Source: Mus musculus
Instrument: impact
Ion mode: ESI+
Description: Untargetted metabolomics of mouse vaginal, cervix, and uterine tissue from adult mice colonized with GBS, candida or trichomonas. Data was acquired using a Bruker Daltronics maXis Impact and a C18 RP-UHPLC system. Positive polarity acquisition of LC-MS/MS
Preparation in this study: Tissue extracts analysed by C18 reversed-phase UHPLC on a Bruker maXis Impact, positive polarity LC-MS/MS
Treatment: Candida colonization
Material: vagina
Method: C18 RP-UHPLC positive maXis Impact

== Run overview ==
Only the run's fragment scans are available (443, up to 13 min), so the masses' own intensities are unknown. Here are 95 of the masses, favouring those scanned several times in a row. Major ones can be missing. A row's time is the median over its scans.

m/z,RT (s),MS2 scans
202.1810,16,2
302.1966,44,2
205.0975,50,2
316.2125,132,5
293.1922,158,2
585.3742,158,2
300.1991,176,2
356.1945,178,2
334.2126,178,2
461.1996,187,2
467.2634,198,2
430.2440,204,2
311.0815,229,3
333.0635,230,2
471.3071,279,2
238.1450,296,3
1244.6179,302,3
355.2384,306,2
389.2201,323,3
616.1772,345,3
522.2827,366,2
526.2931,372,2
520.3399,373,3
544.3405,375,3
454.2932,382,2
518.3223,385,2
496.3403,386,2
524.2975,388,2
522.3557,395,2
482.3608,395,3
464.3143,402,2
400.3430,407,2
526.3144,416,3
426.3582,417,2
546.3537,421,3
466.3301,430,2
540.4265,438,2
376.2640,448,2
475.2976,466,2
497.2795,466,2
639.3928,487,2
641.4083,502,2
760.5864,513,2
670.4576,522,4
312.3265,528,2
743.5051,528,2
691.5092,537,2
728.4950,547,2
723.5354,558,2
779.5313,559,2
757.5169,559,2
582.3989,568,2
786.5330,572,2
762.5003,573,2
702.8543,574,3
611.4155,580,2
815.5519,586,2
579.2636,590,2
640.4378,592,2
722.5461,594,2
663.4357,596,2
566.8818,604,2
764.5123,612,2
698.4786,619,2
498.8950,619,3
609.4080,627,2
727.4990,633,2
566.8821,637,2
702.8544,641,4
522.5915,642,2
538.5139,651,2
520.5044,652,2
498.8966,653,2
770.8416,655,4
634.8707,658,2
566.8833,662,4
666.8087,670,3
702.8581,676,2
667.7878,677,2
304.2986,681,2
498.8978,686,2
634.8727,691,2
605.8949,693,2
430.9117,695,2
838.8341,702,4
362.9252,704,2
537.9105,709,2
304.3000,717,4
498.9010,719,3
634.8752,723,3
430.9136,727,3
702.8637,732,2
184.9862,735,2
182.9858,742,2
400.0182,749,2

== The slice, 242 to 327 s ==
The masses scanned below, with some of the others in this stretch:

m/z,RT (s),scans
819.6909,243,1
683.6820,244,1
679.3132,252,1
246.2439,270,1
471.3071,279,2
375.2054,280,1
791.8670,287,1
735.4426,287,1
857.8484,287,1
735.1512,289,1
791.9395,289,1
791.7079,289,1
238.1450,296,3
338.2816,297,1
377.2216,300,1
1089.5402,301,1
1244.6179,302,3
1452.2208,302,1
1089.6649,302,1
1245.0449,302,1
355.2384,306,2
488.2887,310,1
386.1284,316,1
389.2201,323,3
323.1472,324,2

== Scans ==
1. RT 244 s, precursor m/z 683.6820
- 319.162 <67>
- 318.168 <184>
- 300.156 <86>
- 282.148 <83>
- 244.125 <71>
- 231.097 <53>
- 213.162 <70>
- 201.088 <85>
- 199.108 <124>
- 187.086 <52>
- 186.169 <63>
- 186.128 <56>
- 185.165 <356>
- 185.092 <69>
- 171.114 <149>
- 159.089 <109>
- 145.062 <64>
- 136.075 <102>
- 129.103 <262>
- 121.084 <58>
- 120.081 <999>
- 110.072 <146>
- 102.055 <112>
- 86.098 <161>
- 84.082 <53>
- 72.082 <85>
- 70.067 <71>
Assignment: Small ions: 120.081 C8H10N+, 102.055 C4H8NO2+, 86.098 C5H12N+. Often a marker: 120.081 (phenylalanine immonium), 86.098 (leucine or isoleucine immonium); isomers are possible. Candidate ion formulas, none certain: C46H87N2O+, score 0.28.

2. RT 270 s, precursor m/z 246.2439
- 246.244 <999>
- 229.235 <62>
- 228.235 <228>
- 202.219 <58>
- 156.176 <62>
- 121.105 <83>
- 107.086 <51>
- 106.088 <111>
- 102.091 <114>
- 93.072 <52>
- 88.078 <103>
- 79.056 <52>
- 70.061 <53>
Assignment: Ion formula C14H32NO2+; adduct and structure open. This scan alone may not settle the call.

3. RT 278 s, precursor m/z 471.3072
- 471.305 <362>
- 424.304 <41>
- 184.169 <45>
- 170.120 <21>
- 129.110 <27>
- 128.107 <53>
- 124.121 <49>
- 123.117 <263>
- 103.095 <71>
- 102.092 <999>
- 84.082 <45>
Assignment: C24H43N2O7+; most likely C24H42N2O7 as [M+H]+. No structure assigned. Estimated probability 0.80.
Peak assignments:
m/z 84.082 C5H10N+
m/z 102.092 C5H12NO+
m/z 123.117 C9H15+
m/z 128.107 C7H14NO+
m/z 471.305 C24H43N2O7+ (precursor)

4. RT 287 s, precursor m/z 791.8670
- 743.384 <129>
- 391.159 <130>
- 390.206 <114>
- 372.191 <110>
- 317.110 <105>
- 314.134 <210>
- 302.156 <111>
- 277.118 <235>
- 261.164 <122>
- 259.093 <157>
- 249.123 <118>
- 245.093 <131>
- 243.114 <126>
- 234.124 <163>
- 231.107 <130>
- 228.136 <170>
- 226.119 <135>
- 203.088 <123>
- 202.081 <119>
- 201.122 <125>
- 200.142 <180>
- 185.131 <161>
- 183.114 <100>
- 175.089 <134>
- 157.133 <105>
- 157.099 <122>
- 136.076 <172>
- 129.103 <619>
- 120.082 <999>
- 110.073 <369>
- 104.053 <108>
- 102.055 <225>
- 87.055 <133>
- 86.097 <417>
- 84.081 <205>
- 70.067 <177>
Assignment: Small ions: 136.076 C8H10NO+, 129.103 C6H13N2O+, 120.082 C8H10N+, 102.055 C4H8NO2+, 86.097 C5H12N+, 84.081 C5H10N+. Often a marker: 136.076 (tyrosine immonium), 120.082 (phenylalanine immonium), 86.097 (leucine or isoleucine immonium); isomers are possible.

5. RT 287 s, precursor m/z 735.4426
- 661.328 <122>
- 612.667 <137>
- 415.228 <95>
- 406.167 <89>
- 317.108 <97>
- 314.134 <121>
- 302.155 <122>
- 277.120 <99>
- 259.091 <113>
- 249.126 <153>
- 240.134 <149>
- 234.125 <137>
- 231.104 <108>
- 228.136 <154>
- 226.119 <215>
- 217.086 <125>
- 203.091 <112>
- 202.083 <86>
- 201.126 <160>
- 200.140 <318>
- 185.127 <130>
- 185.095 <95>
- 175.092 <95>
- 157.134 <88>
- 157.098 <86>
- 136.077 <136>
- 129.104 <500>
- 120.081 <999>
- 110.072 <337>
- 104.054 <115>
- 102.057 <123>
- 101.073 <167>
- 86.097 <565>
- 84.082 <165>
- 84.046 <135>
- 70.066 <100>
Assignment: Small ions: 120.081 C8H10N+, 86.097 C5H12N+, 84.082 C5H10N+. Often a marker: 120.081 (phenylalanine immonium), 86.097 (leucine or isoleucine immonium), 84.082 (lysine or pipecolate immonium); isomers are possible.

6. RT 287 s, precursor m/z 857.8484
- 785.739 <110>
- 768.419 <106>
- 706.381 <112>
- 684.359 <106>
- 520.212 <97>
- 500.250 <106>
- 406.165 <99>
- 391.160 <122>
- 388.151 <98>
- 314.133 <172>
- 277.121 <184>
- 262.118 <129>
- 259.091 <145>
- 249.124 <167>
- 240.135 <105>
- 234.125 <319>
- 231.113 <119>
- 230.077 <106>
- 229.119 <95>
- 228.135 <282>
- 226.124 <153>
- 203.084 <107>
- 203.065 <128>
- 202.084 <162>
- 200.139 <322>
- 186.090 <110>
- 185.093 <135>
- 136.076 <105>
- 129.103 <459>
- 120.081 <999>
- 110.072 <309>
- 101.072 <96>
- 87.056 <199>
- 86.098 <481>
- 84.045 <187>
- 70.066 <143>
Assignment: Small ions: 129.103 C6H13N2O+, 120.081 C8H10N+, 87.056 C3H7N2O+, 84.045 C4H6NO+. Often a marker: 120.081 (phenylalanine immonium), 84.045 (glutamate or glutamine fragment); isomers are possible.

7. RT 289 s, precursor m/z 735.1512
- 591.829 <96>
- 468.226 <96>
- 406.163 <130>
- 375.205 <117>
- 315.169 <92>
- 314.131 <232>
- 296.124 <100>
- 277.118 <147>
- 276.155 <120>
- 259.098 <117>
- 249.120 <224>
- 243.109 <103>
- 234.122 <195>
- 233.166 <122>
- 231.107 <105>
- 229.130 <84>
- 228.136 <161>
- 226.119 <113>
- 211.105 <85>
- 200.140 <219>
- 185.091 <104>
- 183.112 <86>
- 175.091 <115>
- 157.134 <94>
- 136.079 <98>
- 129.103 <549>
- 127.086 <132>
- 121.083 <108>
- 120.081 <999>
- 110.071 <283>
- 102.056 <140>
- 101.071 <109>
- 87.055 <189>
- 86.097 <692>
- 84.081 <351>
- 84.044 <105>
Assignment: Small ions: 157.134 C8H17N2O+, 120.081 C8H10N+, 110.071 C5H8N3+, 102.056 C4H8NO2+, 101.071 C4H9N2O+, 87.055 C3H7N2O+, 86.097 C5H12N+, 84.081 C5H10N+, 84.044 C4H6NO+. Often a marker: 120.081 (phenylalanine immonium), 110.071 (histidine immonium), 86.097 (leucine or isoleucine immonium); isomers are possible.

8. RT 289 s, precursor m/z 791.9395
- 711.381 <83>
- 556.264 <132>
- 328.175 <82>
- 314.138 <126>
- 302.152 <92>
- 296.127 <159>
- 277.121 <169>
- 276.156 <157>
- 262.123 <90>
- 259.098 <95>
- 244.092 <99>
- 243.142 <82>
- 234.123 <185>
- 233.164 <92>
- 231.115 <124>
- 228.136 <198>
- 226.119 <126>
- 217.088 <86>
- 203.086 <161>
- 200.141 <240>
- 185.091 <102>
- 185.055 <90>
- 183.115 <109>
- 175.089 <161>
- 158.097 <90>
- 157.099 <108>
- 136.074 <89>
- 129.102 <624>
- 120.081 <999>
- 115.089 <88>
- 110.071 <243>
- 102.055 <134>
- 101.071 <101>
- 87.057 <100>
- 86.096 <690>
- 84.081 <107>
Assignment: Small ions: 158.097 C11H12N+, 120.081 C8H10N+, 110.071 C5H8N3+, 102.055 C4H8NO2+, 101.071 C4H9N2O+, 87.057 C3H7N2O+, 86.096 C5H12N+, 84.081 C5H10N+. Often a marker: 120.081 (phenylalanine immonium), 110.071 (histidine immonium), 86.096 (leucine or isoleucine immonium); isomers are possible.

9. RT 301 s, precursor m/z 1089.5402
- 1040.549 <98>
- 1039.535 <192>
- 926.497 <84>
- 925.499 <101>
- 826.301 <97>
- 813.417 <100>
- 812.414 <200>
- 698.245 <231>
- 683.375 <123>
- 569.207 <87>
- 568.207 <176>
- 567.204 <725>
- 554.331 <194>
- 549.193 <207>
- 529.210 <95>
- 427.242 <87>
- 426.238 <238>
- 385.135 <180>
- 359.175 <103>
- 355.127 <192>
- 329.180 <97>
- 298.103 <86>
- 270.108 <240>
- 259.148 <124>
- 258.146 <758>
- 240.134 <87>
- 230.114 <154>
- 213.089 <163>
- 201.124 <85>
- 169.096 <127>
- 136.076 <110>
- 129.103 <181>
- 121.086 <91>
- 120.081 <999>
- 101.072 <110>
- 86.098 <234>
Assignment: Small ions: 120.081 C8H10N+, 101.072 C4H9N2O+. Often a marker: 120.081 (phenylalanine immonium); isomers are possible.

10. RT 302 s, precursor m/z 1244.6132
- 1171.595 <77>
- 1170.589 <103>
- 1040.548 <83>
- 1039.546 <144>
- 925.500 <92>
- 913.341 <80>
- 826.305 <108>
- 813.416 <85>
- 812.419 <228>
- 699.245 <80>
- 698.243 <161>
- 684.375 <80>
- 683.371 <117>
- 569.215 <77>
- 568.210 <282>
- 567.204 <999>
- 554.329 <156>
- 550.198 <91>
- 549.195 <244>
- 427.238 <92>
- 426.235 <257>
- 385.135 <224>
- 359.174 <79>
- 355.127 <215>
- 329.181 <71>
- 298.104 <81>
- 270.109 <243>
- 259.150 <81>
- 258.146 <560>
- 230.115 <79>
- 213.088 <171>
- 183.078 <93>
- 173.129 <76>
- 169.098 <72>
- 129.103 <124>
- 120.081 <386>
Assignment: Small ions: 173.129 C8H17N2O2+, 129.103 C6H13N2O+, 120.081 C8H10N+. Often a marker: 120.081 (phenylalanine immonium); isomers are possible.

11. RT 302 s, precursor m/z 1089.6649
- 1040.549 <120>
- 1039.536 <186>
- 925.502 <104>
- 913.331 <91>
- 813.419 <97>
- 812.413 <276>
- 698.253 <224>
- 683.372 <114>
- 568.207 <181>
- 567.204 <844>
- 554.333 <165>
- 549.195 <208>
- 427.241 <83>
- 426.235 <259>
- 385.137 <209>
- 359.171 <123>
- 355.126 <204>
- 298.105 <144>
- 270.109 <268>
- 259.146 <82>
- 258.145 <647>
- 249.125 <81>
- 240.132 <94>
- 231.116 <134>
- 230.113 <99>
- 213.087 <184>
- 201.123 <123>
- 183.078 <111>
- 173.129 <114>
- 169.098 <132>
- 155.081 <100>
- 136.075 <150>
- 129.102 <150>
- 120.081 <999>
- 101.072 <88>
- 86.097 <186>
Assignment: Small ions: 169.098 C8H13N2O2+, 120.081 C8H10N+, 101.072 C4H9N2O+, 86.097 C5H12N+. Often a marker: 120.081 (phenylalanine immonium), 86.097 (leucine or isoleucine immonium); isomers are possible.

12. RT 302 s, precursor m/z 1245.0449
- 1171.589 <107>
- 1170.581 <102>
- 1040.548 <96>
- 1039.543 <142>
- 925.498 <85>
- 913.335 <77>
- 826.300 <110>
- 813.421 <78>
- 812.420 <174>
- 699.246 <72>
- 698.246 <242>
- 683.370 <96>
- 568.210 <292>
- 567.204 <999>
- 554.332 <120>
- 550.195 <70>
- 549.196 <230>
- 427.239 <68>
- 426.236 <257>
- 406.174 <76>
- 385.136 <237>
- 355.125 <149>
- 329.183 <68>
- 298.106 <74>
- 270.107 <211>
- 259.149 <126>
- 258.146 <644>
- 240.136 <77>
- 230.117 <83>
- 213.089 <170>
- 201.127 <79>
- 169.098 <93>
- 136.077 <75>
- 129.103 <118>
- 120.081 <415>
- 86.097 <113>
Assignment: Small ions: 136.077 C8H10NO+, 129.103 C6H13N2O+, 120.081 C8H10N+, 86.097 C5H12N+. Often a marker: 120.081 (phenylalanine immonium); isomers are possible.

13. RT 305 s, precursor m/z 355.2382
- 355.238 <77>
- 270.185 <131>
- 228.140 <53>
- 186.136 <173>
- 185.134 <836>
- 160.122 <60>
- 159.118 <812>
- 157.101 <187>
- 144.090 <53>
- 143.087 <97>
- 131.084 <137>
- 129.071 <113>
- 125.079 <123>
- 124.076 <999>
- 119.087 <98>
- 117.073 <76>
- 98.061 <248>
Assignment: Tentative composition C22H31N2O2+. Estimated probability 0.77.
Peak assignments:
m/z 98.061 C5H8NO+
m/z 119.087 C9H11+
m/z 124.076 C7H10NO+
m/z 129.071 C10H9+
m/z 143.087 C11H11+
m/z 157.101 C12H13+
m/z 159.118 C12H15+
m/z 185.134 C14H17+
m/z 228.140 C15H18NO+
m/z 270.185 C18H24NO+
m/z 355.238 C22H31N2O2+ (precursor)

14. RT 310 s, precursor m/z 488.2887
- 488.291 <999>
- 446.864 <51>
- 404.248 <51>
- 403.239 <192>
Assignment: Tentative composition C28H39N3NaO3+. This scan alone may not settle the call. Estimated probability 0.72.
Peak assignments:
m/z 404.248 C26H32N2O2+•
m/z 488.291 C28H39N3NaO3+ (precursor)

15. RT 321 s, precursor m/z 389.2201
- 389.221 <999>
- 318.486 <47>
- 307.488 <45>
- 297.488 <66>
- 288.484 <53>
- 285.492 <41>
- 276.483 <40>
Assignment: Tentative composition C21H25N8+. This scan alone may not settle the call.

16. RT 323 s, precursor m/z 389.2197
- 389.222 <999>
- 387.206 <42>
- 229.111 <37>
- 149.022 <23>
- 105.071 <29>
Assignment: Tentative composition C23H30N2NaO2+. This scan alone may not settle the call. Estimated probability 0.77.
Peak assignments:
m/z 105.071 C8H9+
m/z 229.111 C14H15NO2+•
m/z 389.222 C23H30N2NaO2+ (precursor)

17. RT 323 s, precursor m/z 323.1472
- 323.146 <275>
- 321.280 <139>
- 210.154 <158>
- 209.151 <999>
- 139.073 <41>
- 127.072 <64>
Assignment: Ion formula C15H24NaO6+; adduct and structure open. This scan alone may not settle the call.

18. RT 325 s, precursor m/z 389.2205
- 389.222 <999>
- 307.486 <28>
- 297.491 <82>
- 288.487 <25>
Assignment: Tentative composition C23H30N2NaO2+. This scan alone may not settle the call.

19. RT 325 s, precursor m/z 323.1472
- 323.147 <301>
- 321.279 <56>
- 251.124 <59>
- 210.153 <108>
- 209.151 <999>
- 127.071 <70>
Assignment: Ion formula C15H24NaO6+; adduct and structure open. This scan alone may not settle the call. Estimated probability 0.90.
Peak assignments:
m/z 209.151 C11H22NaO2+
m/z 323.147 C15H24NaO6+ (precursor)

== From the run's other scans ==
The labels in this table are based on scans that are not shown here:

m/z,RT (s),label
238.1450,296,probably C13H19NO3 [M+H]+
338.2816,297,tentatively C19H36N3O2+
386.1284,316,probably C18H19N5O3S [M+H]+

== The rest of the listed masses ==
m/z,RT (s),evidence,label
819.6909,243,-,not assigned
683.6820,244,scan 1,not assigned
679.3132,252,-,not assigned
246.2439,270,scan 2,probably C14H32NO2+
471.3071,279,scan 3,probably C24H42N2O7 [M+H]+
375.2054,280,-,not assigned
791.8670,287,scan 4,not assigned
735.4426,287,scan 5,not assigned
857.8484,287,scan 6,not assigned
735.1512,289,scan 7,not assigned
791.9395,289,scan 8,not assigned
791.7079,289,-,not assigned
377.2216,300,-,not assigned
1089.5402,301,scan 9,not assigned
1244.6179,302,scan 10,not assigned
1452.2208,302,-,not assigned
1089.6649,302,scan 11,not assigned
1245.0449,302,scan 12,not assigned
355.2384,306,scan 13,tentatively C22H31N2O2+
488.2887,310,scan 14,tentatively C28H39N3NaO3+
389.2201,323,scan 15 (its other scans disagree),tentatively C21H25N8+
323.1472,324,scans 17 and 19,probably C15H24NaO6+